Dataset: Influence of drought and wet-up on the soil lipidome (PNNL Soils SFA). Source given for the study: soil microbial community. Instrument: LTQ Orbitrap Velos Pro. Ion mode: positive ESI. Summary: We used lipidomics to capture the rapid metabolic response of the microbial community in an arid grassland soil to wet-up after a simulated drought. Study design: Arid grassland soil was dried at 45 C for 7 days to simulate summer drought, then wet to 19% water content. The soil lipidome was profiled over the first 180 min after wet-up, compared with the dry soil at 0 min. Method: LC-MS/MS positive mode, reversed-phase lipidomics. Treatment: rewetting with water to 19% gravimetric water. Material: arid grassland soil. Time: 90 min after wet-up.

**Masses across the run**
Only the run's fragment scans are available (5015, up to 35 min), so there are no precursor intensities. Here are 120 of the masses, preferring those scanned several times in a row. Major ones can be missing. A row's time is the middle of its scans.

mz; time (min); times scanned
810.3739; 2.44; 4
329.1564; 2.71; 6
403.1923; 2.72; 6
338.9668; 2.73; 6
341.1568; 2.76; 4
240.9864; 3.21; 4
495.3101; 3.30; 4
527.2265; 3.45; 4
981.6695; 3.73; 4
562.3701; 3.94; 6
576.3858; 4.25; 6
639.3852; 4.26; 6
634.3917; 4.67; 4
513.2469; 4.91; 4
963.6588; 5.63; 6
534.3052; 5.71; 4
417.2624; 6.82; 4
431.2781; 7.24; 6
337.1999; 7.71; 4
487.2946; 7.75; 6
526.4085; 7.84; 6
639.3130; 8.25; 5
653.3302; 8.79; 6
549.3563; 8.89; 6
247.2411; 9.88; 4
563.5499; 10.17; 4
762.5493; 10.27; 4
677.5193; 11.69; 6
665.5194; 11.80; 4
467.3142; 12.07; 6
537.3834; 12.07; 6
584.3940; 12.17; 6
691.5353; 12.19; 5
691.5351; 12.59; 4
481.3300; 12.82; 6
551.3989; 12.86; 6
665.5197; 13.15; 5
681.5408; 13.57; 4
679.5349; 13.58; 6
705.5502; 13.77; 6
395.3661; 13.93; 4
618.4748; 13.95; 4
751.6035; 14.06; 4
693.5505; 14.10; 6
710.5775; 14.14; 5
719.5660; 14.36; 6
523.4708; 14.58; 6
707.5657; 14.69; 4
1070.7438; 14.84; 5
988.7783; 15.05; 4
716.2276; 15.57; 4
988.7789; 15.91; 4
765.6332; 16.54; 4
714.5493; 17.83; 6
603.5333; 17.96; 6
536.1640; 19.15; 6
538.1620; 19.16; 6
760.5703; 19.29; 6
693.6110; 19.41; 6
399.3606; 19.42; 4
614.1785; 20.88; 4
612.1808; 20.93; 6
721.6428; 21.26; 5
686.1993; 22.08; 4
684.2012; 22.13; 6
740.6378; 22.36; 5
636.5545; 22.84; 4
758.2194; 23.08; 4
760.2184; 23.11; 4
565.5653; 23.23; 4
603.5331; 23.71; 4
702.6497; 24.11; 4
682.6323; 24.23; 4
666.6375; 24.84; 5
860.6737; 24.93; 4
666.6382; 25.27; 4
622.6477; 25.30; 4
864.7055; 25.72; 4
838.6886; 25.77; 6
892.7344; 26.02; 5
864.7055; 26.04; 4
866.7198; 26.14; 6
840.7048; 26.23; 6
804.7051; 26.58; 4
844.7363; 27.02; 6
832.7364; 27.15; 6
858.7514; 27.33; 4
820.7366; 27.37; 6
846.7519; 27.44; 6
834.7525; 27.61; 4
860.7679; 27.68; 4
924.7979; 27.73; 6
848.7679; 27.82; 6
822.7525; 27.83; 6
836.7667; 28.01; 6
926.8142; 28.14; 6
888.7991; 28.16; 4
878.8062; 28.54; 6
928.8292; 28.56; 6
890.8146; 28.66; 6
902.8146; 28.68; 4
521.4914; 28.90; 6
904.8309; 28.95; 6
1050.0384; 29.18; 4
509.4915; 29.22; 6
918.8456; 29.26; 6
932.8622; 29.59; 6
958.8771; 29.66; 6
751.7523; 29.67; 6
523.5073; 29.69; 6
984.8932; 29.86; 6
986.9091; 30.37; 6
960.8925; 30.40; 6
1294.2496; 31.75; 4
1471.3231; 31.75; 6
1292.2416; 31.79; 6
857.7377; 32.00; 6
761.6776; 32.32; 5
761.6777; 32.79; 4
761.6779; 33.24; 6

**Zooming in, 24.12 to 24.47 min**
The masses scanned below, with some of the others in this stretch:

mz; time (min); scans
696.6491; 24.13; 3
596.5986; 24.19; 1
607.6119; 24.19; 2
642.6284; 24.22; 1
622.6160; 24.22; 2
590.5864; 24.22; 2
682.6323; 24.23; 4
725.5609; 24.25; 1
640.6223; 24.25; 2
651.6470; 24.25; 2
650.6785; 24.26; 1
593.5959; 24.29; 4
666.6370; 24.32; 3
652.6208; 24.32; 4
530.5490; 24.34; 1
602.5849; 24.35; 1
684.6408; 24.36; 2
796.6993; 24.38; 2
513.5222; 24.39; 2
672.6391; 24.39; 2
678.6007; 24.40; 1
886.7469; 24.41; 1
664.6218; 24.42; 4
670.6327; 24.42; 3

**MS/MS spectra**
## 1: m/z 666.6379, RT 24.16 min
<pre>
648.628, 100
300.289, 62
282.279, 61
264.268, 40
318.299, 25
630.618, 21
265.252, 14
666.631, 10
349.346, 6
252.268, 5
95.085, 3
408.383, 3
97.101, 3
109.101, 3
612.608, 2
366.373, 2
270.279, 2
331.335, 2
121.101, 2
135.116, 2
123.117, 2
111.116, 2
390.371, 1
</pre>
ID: Tentatively the lipid Cer 42:1;O3 (C42H83NO4, [M+H]+).
Assigned peaks:
666.631 precursor
648.628 C42H82NO3+ (loss of H2O)
630.618 C42H80NO2+ (loss of 2 H2O)
349.346 C24H45O+
318.299 C18H40NO3+
300.289 C18H38NO2+
282.279 C18H36NO+
265.252 C18H33O+
264.268 C18H34N+
252.268 C17H34N+

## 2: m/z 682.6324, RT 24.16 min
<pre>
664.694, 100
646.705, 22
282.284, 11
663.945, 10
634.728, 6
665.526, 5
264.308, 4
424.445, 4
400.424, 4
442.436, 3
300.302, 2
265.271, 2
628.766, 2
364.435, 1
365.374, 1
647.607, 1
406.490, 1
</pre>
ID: Ion formula probably C42H84NO5+. Much of the strong signal is not assigned to this ion.

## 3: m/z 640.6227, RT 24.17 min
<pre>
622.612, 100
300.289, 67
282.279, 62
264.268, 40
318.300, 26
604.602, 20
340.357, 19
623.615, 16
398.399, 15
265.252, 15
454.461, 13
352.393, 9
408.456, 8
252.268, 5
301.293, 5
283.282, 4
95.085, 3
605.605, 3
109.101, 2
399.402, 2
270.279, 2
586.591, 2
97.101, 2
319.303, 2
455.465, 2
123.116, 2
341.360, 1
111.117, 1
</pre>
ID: Likely the lipid Cer 40:0;O3 (C40H81NO4, [M+H]+).
Assigned peaks:
622.612 C40H80NO3+ (loss of H2O)
604.602 C40H78NO2+ (loss of 2 H2O)
454.461 C29H60NO2+
408.456 C28H58N+
398.399 C25H52NO2+
352.393 C24H50N+
340.357 C22H46NO+
318.300 C18H40NO3+
300.289 C18H38NO2+
282.279 C18H36NO+
265.252 C18H33O+
264.268 C18H34N+
252.268 C17H34N+

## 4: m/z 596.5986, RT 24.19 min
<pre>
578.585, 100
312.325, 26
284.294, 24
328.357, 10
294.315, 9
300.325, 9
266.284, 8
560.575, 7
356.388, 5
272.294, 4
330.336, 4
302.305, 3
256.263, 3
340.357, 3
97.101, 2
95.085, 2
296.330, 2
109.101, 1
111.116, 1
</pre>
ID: Likely the lipid Cer 38:0;O2 (C38H77NO3, [M+H]+).
Assigned peaks:
578.585 C38H76NO2+ (loss of H2O)
560.575 C38H74NO+ (loss of 2 H2O)
356.388 C23H50NO+
330.336 C20H44NO2+
328.357 C21H46NO+
312.325 C20H42NO+
300.325 C19H42NO+
294.315 C20H40N+
284.294 C18H38NO+
272.294 C17H38NO+
266.284 C18H36N+

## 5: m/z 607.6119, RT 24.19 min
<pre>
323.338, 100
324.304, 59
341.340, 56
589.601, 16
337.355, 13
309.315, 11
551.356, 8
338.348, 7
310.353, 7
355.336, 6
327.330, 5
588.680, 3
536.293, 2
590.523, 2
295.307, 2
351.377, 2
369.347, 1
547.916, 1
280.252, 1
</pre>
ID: Composition C39H79N2O2+; not identified further. This scan alone may not settle the call.

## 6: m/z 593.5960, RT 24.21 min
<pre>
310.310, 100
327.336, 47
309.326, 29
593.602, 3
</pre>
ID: Likely CCCCCCCCCCCCCCCCCC(=O)NCCNC(=O)CCCCCCCCCCCCCCCCC or a close isomer (C38H76N2O2, [M+H]+).
Assigned peaks:
593.602 precursor
327.336 C20H43N2O+
310.310 C20H40NO+
309.326 C20H41N2+

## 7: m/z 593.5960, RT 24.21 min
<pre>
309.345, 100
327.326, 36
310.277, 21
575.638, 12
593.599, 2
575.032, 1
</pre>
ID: Composition C38H77N2O2+; not identified further. This scan alone may not settle the call. Much of the strong signal is not assigned to this ion.

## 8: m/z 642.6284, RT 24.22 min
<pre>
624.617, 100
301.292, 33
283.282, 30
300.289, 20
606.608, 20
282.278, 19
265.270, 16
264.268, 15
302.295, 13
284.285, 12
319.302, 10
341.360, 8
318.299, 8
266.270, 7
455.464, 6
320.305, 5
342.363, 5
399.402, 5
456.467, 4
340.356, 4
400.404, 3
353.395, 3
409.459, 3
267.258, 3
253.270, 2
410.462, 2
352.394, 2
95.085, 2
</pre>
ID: Composition C40H82NO4+; not identified further. What was isolated is the M+2 isotope of that ion.

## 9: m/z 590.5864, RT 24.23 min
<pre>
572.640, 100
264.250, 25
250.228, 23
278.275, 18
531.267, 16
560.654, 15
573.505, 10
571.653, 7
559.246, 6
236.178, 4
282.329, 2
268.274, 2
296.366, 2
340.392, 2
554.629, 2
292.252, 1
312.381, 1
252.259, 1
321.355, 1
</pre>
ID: Composition C39H76NO2+; not identified further. This scan alone may not settle the call. Much of the strong signal is not assigned to this ion.

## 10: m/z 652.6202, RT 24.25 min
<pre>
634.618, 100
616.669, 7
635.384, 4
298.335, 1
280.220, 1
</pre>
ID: Ion formula probably C41H82NO4+.

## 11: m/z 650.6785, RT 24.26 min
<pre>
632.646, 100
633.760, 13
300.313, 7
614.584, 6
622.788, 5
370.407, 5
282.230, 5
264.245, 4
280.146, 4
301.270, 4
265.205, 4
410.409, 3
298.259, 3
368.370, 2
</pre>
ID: Ion formula probably C43H88NO2+. This scan alone may not settle the call.

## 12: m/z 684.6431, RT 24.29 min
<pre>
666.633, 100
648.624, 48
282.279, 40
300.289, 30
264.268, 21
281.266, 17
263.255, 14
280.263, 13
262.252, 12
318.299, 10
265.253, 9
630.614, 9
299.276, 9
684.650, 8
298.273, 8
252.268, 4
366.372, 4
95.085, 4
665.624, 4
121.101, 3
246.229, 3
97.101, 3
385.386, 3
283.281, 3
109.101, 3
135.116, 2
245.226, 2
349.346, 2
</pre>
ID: Precursor loses H2O to 666.633, 2 H2O to 648.624.

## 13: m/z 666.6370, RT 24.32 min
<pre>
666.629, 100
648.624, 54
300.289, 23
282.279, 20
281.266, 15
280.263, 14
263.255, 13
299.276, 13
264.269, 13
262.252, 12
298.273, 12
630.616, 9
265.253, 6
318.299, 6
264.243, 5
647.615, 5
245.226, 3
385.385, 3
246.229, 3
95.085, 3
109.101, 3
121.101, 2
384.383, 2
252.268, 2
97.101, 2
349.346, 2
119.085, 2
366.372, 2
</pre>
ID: Precursor loses 2 H2O to 630.616. Low-mass fragments fit 95.085 C7H11+.

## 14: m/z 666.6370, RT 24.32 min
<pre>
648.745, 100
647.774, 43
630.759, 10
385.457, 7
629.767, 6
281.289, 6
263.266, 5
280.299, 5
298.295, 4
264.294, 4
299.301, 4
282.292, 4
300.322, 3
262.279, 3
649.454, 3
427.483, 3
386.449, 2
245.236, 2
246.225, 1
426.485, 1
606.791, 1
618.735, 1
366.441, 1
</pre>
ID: Composition C42H84NO4+; not identified further. This scan alone may not settle the call.

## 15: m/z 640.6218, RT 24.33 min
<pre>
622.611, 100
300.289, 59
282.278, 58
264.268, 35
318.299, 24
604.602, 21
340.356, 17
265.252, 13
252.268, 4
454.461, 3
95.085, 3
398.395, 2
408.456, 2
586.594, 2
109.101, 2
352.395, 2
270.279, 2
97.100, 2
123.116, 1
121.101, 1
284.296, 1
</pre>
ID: Likely the lipid Cer 40:0;O3 (C40H81NO4, [M+H]+).
Assigned peaks:
622.611 C40H80NO3+ (loss of H2O)
604.602 C40H78NO2+ (loss of 2 H2O)
340.356 C22H46NO+
318.299 C18H40NO3+
300.289 C18H38NO2+
282.278 C18H36NO+
265.252 C18H33O+
264.268 C18H34N+
252.268 C17H34N+

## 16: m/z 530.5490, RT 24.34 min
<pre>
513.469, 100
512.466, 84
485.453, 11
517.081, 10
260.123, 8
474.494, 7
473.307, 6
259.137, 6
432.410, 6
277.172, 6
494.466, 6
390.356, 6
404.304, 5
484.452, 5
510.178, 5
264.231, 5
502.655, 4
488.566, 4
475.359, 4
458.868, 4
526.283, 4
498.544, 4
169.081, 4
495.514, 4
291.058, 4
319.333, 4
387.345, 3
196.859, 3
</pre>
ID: Ion formula probably C33H72NO3+. Another ion of the same compound would help confirm this.

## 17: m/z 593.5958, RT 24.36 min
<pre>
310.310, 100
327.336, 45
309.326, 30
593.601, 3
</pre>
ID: Likely CCCCCCCCCCCCCCCCCC(=O)NCCNC(=O)CCCCCCCCCCCCCCCCC or a close isomer (C38H76N2O2, [M+H]+). Likely class: Fatty Acyls.
Assigned peaks:
593.601 precursor
327.336 C20H43N2O+
310.310 C20H40NO+
309.326 C20H41N2+

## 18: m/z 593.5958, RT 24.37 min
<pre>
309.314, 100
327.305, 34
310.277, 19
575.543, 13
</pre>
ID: Ion formula probably C38H77N2O2+.
Assigned peaks:
309.314 C21H41O+

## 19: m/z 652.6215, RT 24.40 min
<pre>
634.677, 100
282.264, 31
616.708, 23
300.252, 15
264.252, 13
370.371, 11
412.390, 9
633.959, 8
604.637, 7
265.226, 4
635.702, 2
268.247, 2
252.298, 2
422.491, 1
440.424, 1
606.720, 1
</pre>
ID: Ion formula probably C41H82NO4+. This scan alone may not settle the call. Much of the strong signal is not assigned to this ion.

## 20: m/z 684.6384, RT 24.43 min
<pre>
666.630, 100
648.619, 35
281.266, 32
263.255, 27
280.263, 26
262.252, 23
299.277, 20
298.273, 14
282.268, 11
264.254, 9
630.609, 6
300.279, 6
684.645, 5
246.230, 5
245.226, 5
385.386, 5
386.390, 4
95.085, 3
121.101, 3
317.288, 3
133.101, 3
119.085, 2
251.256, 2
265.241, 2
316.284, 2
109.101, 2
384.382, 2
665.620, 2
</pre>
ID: Ion formula probably C42H84NO5+. What was isolated is the M+2 isotope of that ion.

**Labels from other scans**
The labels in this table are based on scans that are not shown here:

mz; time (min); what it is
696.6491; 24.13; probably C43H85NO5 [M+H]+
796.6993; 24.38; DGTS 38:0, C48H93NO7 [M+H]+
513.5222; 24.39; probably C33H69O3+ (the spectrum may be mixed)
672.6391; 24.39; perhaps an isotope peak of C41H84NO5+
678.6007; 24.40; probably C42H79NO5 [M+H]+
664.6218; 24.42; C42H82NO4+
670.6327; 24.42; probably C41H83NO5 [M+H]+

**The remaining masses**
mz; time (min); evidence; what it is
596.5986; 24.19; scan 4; likely Cer 38:0;O2, C38H77NO3 [M+H]+
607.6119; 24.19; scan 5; probably C39H79N2O2+
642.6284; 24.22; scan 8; perhaps an isotope peak of C40H82NO4+
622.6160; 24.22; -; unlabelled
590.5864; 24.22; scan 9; probably C39H76NO2+ (the spectrum may be mixed)
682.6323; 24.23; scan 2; tentatively C42H84NO5+ (the spectrum may be mixed)
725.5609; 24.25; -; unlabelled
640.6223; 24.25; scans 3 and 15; likely Cer 40:0;O3, C40H81NO4 [M+H]+
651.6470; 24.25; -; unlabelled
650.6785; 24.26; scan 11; tentatively C43H88NO2+
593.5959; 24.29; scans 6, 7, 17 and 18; likely CCCCCCCCCCCCCCCCCC(=O)NCCNC(=O)CCCCCCCCCCCCCCCCC or an isomer, C38H76N2O2 [M+H]+, usually a lab contaminant
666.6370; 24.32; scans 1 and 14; tentatively Cer 42:1;O3, C42H83NO4 [M+H]+
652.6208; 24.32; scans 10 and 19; tentatively C41H82NO4+
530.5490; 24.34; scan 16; tentatively C33H72NO3+
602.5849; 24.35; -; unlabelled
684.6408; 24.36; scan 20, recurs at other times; perhaps an isotope peak of C42H84NO5+ (perhaps background, or a peak's tail)
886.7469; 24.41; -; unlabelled